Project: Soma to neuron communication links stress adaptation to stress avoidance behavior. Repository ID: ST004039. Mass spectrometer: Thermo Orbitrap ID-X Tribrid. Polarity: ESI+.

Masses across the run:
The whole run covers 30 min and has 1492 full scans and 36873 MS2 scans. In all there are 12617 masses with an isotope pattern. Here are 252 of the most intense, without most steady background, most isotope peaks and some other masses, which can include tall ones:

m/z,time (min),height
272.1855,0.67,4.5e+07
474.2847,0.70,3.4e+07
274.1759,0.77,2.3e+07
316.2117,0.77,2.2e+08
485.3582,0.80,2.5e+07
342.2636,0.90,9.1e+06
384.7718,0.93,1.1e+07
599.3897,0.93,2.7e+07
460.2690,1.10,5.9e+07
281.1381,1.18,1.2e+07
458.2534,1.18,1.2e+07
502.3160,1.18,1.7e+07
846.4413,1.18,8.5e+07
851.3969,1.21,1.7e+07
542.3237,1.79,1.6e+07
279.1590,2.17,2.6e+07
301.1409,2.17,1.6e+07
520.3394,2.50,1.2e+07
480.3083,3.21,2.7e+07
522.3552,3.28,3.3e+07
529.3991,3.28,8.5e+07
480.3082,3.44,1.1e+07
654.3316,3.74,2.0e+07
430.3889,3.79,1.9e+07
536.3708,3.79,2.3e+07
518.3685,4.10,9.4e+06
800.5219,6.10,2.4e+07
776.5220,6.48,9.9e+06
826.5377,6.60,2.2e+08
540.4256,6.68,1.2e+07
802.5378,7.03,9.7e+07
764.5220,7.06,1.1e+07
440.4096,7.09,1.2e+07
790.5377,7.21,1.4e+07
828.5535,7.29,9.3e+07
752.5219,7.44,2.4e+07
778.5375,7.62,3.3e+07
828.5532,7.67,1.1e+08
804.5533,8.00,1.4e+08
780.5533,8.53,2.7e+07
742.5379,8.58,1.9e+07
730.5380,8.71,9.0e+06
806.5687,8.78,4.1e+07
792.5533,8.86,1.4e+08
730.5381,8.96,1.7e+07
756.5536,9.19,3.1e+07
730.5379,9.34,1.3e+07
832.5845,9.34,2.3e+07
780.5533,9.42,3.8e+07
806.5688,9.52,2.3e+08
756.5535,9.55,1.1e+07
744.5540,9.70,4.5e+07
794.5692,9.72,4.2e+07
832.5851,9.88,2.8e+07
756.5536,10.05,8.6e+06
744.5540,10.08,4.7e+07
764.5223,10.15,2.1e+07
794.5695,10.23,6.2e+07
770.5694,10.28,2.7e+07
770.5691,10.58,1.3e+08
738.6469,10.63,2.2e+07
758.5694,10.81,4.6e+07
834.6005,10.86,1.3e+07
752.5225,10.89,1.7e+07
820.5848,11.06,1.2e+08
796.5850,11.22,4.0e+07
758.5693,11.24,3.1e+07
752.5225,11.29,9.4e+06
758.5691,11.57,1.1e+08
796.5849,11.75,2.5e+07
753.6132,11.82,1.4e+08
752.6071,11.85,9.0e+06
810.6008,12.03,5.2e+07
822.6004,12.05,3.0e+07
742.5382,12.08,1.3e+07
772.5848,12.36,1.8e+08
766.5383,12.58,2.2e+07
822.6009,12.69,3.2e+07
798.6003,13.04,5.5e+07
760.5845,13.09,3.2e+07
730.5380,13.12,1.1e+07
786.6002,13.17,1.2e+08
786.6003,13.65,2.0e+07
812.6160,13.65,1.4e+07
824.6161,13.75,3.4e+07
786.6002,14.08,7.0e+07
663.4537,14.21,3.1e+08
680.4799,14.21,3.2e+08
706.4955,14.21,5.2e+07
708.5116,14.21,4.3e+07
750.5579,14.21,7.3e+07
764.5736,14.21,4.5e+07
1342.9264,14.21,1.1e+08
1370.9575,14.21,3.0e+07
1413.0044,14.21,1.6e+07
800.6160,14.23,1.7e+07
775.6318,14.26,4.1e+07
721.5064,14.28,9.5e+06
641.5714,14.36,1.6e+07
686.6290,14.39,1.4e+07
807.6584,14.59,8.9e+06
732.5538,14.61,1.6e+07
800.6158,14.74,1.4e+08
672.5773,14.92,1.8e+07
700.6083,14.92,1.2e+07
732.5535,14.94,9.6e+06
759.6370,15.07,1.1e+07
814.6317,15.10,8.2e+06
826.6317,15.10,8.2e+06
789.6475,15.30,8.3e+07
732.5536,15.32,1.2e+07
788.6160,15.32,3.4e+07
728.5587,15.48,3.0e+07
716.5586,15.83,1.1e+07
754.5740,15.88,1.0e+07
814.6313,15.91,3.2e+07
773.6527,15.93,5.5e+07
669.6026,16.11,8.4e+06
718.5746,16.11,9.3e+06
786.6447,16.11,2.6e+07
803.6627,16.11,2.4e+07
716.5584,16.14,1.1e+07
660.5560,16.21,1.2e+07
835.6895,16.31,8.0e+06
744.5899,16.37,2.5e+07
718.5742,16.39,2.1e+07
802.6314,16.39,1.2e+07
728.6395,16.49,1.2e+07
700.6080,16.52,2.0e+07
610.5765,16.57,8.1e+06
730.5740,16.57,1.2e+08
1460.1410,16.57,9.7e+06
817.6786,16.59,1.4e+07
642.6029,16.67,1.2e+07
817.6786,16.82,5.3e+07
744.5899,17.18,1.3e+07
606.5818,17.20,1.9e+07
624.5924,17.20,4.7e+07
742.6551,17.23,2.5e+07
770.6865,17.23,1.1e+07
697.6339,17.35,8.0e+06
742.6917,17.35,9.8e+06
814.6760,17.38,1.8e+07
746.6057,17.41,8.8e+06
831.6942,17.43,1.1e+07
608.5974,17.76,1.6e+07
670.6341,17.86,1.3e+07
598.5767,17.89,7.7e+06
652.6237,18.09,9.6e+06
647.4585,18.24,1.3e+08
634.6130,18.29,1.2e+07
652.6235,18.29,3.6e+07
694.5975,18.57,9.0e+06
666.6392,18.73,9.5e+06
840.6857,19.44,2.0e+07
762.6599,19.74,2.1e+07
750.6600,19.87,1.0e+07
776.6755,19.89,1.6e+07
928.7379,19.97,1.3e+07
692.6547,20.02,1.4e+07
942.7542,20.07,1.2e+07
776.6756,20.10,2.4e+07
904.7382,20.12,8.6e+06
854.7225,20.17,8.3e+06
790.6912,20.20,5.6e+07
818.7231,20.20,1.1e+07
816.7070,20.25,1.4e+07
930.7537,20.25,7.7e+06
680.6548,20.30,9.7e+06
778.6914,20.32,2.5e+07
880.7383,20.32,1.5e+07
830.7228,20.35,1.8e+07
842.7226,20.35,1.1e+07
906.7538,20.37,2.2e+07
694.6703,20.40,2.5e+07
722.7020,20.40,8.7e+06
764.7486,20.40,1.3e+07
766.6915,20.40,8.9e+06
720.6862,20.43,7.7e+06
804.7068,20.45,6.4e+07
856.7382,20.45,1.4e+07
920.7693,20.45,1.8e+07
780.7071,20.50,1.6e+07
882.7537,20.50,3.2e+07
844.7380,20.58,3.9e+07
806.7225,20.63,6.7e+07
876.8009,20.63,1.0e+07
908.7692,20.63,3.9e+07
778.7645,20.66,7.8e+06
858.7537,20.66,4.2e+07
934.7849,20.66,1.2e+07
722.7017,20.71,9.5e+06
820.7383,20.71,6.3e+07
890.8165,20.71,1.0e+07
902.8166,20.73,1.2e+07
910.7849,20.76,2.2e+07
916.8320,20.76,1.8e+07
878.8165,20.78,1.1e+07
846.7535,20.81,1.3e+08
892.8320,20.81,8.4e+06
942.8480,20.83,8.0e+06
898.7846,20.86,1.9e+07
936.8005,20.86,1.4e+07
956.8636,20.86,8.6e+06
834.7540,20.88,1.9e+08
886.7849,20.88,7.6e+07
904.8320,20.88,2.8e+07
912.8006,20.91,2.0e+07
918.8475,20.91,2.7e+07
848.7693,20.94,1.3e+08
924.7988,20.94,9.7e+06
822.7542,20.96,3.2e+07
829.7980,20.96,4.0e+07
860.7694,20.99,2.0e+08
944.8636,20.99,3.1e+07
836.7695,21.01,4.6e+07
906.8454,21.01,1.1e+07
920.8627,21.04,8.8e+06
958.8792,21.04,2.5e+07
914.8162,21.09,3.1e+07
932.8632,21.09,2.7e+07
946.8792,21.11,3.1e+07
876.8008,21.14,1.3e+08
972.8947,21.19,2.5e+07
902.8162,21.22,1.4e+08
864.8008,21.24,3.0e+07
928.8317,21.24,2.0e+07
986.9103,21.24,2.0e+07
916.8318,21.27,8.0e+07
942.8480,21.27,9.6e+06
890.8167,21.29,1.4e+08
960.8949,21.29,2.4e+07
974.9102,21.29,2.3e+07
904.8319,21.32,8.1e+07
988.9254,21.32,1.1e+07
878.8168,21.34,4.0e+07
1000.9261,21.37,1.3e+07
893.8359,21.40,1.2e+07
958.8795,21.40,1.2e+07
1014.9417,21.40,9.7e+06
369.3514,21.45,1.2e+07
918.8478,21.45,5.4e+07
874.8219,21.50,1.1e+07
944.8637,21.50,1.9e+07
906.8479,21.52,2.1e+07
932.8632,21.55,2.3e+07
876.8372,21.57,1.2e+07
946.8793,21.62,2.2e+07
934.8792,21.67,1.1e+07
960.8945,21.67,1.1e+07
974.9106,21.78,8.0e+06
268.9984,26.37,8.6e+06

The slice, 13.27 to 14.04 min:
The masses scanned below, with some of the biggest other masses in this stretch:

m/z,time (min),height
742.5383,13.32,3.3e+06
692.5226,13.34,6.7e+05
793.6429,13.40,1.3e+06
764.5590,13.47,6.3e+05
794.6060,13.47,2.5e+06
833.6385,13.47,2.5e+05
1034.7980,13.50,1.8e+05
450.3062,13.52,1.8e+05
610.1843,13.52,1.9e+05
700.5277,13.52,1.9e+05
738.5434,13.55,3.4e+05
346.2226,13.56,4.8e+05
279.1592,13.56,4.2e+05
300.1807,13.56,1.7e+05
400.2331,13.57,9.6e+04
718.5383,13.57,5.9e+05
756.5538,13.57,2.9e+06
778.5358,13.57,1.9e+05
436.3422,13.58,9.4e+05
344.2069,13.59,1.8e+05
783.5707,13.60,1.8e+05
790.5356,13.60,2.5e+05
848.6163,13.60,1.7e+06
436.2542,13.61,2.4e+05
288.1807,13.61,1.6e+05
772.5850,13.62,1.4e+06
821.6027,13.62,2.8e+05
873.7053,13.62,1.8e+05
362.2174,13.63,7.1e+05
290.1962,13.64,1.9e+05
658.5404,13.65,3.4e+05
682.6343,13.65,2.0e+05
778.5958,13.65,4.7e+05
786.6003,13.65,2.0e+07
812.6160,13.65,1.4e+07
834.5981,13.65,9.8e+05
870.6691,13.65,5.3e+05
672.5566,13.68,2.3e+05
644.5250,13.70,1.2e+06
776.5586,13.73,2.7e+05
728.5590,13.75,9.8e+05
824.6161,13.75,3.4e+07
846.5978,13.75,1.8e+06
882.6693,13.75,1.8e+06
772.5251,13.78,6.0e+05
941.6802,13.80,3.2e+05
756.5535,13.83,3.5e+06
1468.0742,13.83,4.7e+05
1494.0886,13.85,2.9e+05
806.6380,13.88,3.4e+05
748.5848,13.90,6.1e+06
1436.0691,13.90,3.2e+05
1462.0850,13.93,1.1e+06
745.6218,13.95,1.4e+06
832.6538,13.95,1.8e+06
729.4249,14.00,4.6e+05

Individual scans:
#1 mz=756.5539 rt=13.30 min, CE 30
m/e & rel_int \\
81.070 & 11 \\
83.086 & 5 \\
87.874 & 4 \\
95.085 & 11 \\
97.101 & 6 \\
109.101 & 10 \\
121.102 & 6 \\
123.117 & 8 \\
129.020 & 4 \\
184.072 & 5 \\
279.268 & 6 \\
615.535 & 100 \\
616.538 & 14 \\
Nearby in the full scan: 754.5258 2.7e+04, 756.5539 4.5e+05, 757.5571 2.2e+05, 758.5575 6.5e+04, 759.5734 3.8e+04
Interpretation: PE 37:3, C42H78NO8P, [M+H]+; phosphatidylethanolamine by its class-specific fragments.
Fragment ions:
  m/z 81.070 C6H9+
  m/z 83.086 C6H11+
  m/z 95.085 C7H11+
  m/z 97.101 C7H13+
  m/z 109.101 C8H13+
  m/z 121.102 C9H13+
  m/z 123.117 C9H15+
  m/z 279.268 C19H35O+
  m/z 615.535 C40H71O4+ (C2H8NO4P lost)

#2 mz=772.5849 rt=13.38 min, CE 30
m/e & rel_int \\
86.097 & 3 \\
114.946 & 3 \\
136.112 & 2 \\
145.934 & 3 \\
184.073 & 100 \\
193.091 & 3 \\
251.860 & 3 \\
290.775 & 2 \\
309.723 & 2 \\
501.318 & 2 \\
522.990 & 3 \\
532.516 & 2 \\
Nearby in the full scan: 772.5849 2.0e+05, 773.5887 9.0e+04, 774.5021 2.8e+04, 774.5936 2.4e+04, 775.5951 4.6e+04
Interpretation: The ion is C43H83NO8P+. Estimated probability 1.00. Likely class: Glycerophospholipids.
Fragment ions:
  m/z 184.073 C5H15NO4P+

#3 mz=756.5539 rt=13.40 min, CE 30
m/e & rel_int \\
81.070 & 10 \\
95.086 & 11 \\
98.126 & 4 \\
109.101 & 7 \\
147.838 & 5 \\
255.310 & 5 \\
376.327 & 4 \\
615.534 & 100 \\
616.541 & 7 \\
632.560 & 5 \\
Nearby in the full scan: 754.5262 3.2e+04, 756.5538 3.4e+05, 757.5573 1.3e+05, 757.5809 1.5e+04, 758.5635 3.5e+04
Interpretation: Lipid: PE 37:3 (C42H78NO8P, [M+H]+).
Fragment ions:
  m/z 81.070 C6H9+
  m/z 95.086 C7H11+
  m/z 109.101 C8H13+
  m/z 615.534 C40H71O4+ (C2H8NO4P lost)
  m/z 616.541 C36H75NO4P+ (C6H4O4 lost)
  m/z 632.560 C40H74NO4+ (C2H5O4P lost)

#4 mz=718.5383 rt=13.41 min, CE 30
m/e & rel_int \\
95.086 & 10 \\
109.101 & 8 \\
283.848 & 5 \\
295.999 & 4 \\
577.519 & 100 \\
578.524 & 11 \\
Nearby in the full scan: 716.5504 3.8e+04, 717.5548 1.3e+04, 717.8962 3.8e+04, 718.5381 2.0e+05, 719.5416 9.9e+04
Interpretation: [M+H]+ of PE 34:1, C39H76NO8P (rule-based lipid annotation).
Fragment ions:
  m/z 95.086 C7H11+
  m/z 109.101 C8H13+
  m/z 577.519 C37H69O4+ (C2H8NO4P lost)

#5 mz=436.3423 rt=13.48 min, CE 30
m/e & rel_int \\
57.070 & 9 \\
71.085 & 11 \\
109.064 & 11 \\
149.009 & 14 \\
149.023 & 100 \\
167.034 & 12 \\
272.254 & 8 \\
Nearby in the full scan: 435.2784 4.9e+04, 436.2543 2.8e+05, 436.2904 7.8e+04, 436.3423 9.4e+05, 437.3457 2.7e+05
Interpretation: Likely formula C26H42O4 ([M+NH4]+, ion C26H46NO4+). Estimated probability 0.91. Likely class: Benzene and substituted derivatives.
Fragment ions:
  m/z 57.070 C4H9+
  m/z 71.085 C5H11+
  m/z 109.064 C7H9O+
  m/z 149.023 C8H5O3+
  m/z 167.034 C8H7O4+
Structure candidates for C26H42O4 [M+NH4]+, most likely first:
  Dinonyl phthalate, CCCCCCCCCOC(=O)c1ccccc1C(=O)OCCCCCCCCC, p=11%
  Octyl decyl phthalate, CCCCCCCCCCOC(=O)c1ccccc1C(=O)OCCCCCCCC, p=5%
  1-O-heptyl 2-O-undecyl benzene-1,2-dicarboxylate, CCCCCCCCCCCOC(=O)c1ccccc1C(=O)OCCCCCCC, p=4%
  bis(2-ethylheptyl) benzene-1,2-dicarboxylate, CCCCCC(CC)COC(=O)c1ccccc1C(=O)OCC(CC)CCCCC, p=3%
  something else, p=77%

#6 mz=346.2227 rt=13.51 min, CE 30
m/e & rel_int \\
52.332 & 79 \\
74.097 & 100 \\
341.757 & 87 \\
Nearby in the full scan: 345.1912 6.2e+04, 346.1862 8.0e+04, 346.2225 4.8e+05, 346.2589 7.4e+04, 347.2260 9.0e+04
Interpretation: Best ion formula, uncertain: C17H32NO6+. This scan alone may not settle the call. Much of the strong signal is not assigned to this ion.

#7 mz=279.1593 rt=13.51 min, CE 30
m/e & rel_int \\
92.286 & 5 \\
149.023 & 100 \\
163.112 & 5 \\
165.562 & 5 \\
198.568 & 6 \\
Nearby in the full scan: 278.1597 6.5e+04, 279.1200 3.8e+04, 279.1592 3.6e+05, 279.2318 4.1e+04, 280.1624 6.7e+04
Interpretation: Likely formula C16H22O4 ([M+H]+, ion C16H23O4+). Estimated probability 0.73. Likely class: Benzene and substituted derivatives. This scan alone may not settle the call.
Fragment ions:
  m/z 149.023 C8H5O3+ (C8H18O lost)
  m/z 163.112 C11H15O+ (C5H8O3 lost)
Structure candidates for C16H22O4 [M+H]+, most likely first:
  Dibutyl phthalate, CCCCOC(=O)c1ccccc1C(=O)OCCCC, p=23%
  Diisobutyl phthalate, CC(C)COC(=O)c1ccccc1C(=O)OCC(C)C, p=4%
  Octyl hydrogen phthalate, CCCCCCCCOC(=O)c1ccccc1C(=O)O, p=4%
  something else, p=69%

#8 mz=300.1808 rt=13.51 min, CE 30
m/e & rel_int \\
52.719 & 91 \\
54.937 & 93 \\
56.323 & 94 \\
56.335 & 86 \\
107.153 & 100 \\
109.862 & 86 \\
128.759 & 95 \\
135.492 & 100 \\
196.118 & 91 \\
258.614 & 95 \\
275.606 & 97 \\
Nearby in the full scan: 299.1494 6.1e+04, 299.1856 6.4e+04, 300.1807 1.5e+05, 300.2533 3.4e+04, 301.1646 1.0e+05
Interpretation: Best ion formula, uncertain: C15H26NO5+. This scan alone may not settle the call. Much of the strong signal is not assigned to this ion.

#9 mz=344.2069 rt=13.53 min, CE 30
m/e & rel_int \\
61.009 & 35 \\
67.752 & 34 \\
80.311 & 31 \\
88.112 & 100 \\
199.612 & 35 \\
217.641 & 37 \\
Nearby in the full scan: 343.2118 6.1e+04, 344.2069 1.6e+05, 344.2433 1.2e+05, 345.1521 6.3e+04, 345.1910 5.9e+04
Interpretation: Best ion formula, uncertain: C17H30NO6+. Another ion of the same compound would help confirm this. Much of the strong signal is not assigned to this ion. The spectrum may be mixed.

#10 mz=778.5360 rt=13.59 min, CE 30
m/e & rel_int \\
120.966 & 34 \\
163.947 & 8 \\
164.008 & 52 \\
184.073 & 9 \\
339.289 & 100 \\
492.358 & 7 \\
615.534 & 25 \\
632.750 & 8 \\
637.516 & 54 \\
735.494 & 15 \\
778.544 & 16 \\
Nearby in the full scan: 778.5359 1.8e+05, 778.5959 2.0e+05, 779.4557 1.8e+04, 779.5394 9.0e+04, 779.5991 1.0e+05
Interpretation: This mass peaks at the same time as that of scan 1, and the two masses fit one molecule, C42H78NO8P, as [M+H]+ there and [M+Na]+ here. The ion is then C42H78NNaO8P+.
Fragment ions:
  m/z 164.008 C2H8NNaO4P+
  m/z 339.289 C21H39O3+
  m/z 615.534 C40H71O4+ (C2H7NNaO4P lost)
  m/z 735.494 C40H73NaO8P+ (C2H5N lost)

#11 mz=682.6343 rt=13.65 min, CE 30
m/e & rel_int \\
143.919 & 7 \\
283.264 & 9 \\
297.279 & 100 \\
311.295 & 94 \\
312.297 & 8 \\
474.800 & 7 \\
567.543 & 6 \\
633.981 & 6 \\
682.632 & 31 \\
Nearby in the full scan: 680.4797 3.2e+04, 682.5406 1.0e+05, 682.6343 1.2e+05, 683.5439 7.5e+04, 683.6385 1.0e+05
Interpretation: Best ion formula, uncertain: C42H84NO5+. Estimated probability 0.64.
Fragment ions:
  m/z 297.279 C19H37O2+
  m/z 311.295 C20H39O2+
  m/z 682.632 precursor

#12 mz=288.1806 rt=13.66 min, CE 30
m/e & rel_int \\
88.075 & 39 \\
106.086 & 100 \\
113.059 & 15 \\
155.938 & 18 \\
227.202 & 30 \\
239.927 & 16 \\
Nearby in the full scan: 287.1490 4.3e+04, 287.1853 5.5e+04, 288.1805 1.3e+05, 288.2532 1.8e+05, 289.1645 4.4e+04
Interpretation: The ion is C14H26NO5+. This scan alone may not settle the call. Estimated probability 0.96. The spectrum may be mixed.
Fragment ions:
  m/z 88.075 C4H10NO+
  m/z 106.086 C4H12NO2+ (C10H14O3 lost)
  m/z 113.059 C6H9O2+ (C8H17NO3 lost)

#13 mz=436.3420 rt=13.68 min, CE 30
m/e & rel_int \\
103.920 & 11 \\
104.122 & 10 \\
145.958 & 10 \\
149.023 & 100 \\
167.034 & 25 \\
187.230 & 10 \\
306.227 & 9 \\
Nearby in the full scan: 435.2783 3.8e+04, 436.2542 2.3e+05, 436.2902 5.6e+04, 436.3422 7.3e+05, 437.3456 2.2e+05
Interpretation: Best ion formula, uncertain: C26H46NO4+. Estimated probability 0.89. Likely class: Benzene and substituted derivatives.
Fragment ions:
  m/z 149.023 C8H5O3+
  m/z 167.034 C8H7O4+
Structure candidates for C26H42O4 [M+NH4]+, most likely first:
  Dinonyl phthalate, CCCCCCCCCOC(=O)c1ccccc1C(=O)OCCCCCCCCC, p=17%
  2-octadecoxycarbonylbenzoic acid, CCCCCCCCCCCCCCCCCCOC(=O)c1ccccc1C(=O)O, p=5%
  Octyl decyl phthalate, CCCCCCCCCCOC(=O)c1ccccc1C(=O)OCCCCCCCC, p=4%
  something else, p=74%

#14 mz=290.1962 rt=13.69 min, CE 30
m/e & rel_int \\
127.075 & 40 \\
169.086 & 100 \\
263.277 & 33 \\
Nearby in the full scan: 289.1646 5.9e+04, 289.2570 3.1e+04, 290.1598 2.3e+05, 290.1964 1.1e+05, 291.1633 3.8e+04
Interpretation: Best ion formula, uncertain: C14H28NO5+. Much of the strong signal is not assigned to this ion. The spectrum may be mixed.

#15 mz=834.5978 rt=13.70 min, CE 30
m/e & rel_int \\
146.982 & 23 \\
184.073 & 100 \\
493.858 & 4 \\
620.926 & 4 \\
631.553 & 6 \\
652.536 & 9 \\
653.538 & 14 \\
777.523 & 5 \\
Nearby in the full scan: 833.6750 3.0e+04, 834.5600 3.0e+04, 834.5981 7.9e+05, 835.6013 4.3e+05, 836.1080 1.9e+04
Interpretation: The ion is C48H85NO8P+. This scan alone may not settle the call. Estimated probability 0.92.
Fragment ions:
  m/z 184.073 C5H15NO4P+
  m/z 653.538 C42H71NO4+•

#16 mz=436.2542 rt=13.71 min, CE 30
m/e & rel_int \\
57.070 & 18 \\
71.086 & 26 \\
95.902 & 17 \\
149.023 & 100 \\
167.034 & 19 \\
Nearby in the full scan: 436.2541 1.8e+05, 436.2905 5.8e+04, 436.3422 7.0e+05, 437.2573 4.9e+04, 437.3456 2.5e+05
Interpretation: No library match. No formula scored well. Fragments with one fitting formula: 71.086 C5H11+, 57.070 C4H9+. The spectrum may be mixed.

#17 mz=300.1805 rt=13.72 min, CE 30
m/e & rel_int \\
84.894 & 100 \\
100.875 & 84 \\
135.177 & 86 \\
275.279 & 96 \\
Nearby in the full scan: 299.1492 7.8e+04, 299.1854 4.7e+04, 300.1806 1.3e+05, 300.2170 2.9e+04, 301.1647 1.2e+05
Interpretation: Best ion formula, uncertain: C15H26NO5+. Much of the strong signal is not assigned to this ion.

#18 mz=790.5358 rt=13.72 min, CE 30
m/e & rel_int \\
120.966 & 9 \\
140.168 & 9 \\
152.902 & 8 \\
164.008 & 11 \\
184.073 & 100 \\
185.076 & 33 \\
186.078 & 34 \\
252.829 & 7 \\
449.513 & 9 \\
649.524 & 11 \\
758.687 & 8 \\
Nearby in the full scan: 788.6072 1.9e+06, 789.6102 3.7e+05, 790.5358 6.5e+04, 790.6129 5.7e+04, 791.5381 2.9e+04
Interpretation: Best ion formula, uncertain: C43H78NNaO8P+. This scan alone may not settle the call. Estimated probability 0.76. The spectrum may be mixed.
Fragment ions:
  m/z 164.008 C2H8NNaO4P+

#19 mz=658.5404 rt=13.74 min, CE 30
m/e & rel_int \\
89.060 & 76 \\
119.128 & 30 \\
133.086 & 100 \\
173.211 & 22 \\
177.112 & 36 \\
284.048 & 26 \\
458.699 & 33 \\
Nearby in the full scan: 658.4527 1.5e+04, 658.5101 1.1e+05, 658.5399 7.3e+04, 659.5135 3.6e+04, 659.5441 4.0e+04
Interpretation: Likely formula C41H68O5 ([M+NH4]+, ion C41H72NO5+). This scan alone may not settle the call. Estimated probability 0.92. The spectrum may be mixed.

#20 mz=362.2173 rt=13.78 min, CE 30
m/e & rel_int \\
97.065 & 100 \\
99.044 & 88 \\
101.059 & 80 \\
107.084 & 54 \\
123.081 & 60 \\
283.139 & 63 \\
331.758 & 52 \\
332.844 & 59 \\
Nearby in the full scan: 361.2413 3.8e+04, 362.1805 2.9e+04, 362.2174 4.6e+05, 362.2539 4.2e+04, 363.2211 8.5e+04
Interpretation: Best ion formula, uncertain: C17H32NO7+. Estimated probability 0.52.
Fragment ions:
  m/z 97.065 C6H9O+
  m/z 99.044 C5H7O2+
  m/z 101.059 C5H9O2+
  m/z 123.081 C8H11O+
Structure candidates for C17H28O7 [M+NH4]+, most likely first:
  [6-oxo-6-(2-prop-2-enoyloxyethoxy)hexyl] 6-hydroxyhexanoate, C=CC(=O)OCCOC(=O)CCCCCOC(=O)CCCCCO, p=26%
  Monic acid A, CC(=CC(=O)O)CC1OCC(CC2OC2C(C)C(C)O)C(O)C1O, p=3%
  something else, p=71%

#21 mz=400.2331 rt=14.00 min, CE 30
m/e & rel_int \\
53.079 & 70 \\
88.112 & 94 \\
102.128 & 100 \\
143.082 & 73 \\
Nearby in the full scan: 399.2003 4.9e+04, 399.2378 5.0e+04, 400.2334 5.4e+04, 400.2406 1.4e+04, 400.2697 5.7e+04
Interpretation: Best ion formula, uncertain: C20H34NO7+. Estimated probability 0.52. The spectrum may be mixed.
Fragment ions:
  m/z 88.112 C5H14N+
  m/z 102.128 C6H16N+

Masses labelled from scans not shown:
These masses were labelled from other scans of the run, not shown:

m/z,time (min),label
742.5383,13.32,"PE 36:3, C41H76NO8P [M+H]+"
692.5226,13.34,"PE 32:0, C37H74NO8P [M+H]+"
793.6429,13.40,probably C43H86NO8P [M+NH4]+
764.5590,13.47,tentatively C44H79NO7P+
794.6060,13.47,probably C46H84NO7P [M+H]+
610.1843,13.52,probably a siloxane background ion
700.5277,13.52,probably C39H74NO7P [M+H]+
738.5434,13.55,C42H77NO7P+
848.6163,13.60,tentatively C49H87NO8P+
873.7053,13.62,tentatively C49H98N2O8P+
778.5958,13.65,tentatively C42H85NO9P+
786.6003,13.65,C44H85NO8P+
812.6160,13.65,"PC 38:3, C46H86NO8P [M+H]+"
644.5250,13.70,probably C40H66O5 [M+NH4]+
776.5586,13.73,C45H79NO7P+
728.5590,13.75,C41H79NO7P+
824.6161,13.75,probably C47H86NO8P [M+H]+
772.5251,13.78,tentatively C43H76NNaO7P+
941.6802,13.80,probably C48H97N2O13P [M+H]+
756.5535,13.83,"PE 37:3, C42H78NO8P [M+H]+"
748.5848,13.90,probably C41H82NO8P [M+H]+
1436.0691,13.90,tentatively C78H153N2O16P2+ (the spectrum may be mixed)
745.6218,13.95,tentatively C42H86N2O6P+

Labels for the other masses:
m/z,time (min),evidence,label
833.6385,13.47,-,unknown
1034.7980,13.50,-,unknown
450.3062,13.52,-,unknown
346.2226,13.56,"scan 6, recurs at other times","tentatively C17H32NO6+ (the spectrum may be mixed) (perhaps background, or a peak's tail)"
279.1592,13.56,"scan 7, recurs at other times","probably C16H22O4 [M+H]+ (perhaps background, or a peak's tail)"
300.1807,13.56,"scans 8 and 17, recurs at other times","tentatively C15H26NO5+ (the spectrum may be mixed) (perhaps background, or a peak's tail)"
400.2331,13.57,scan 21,tentatively C20H34NO7+ (the spectrum may be mixed)
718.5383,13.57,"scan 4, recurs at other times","PE 34:1, C39H76NO8P [M+H]+ (perhaps background, or a peak's tail)"
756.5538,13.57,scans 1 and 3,"PE 37:3, C42H78NO8P [M+H]+"
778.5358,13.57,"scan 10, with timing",probably [M+Na]+ of the molecule that gives 756.5538 (PE 37:3)
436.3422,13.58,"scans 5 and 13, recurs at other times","probably C26H42O4 [M+NH4]+ (perhaps background, or a peak's tail)"
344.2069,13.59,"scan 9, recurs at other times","tentatively C17H30NO6+ (the spectrum may be mixed) (perhaps background, or a peak's tail)"
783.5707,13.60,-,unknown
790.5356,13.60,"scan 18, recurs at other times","tentatively C43H78NNaO8P+ (the spectrum may be mixed) (perhaps background, or a peak's tail)"
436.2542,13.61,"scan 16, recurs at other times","unknown (perhaps background, or a peak's tail)"
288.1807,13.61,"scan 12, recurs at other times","probably C14H26NO5+ (the spectrum may be mixed) (perhaps background, or a peak's tail)"
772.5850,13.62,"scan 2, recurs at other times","C43H83NO8P+ (perhaps background, or a peak's tail)"
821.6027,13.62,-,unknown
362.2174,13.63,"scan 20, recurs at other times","tentatively C17H32NO7+ (perhaps background, or a peak's tail)"
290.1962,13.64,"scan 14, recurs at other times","tentatively C14H28NO5+ (the spectrum may be mixed) (perhaps background, or a peak's tail)"
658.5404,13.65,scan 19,probably C41H68O5 [M+NH4]+ (the spectrum may be mixed)
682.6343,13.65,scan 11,tentatively C42H84NO5+
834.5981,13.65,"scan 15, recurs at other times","probably C48H85NO8P+ (perhaps background, or a peak's tail)"
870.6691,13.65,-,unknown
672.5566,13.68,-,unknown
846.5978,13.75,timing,probably [M+Na]+ of the molecule that gives 824.6161 (C47H86NO8P)
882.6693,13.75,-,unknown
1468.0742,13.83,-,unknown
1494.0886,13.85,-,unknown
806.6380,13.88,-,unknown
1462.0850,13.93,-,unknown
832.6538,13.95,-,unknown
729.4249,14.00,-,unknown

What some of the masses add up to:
- At 13.57 min, 2 masses probably come from one molecule, PE 37:3 (C42H78NO8P): 756.5538 [M+H]+ and 778.5358 [M+Na]+.
- At 13.75 min, 2 masses probably come from one molecule, C47H86NO8P: 824.6161 [M+H]+ and 846.5978 [M+Na]+.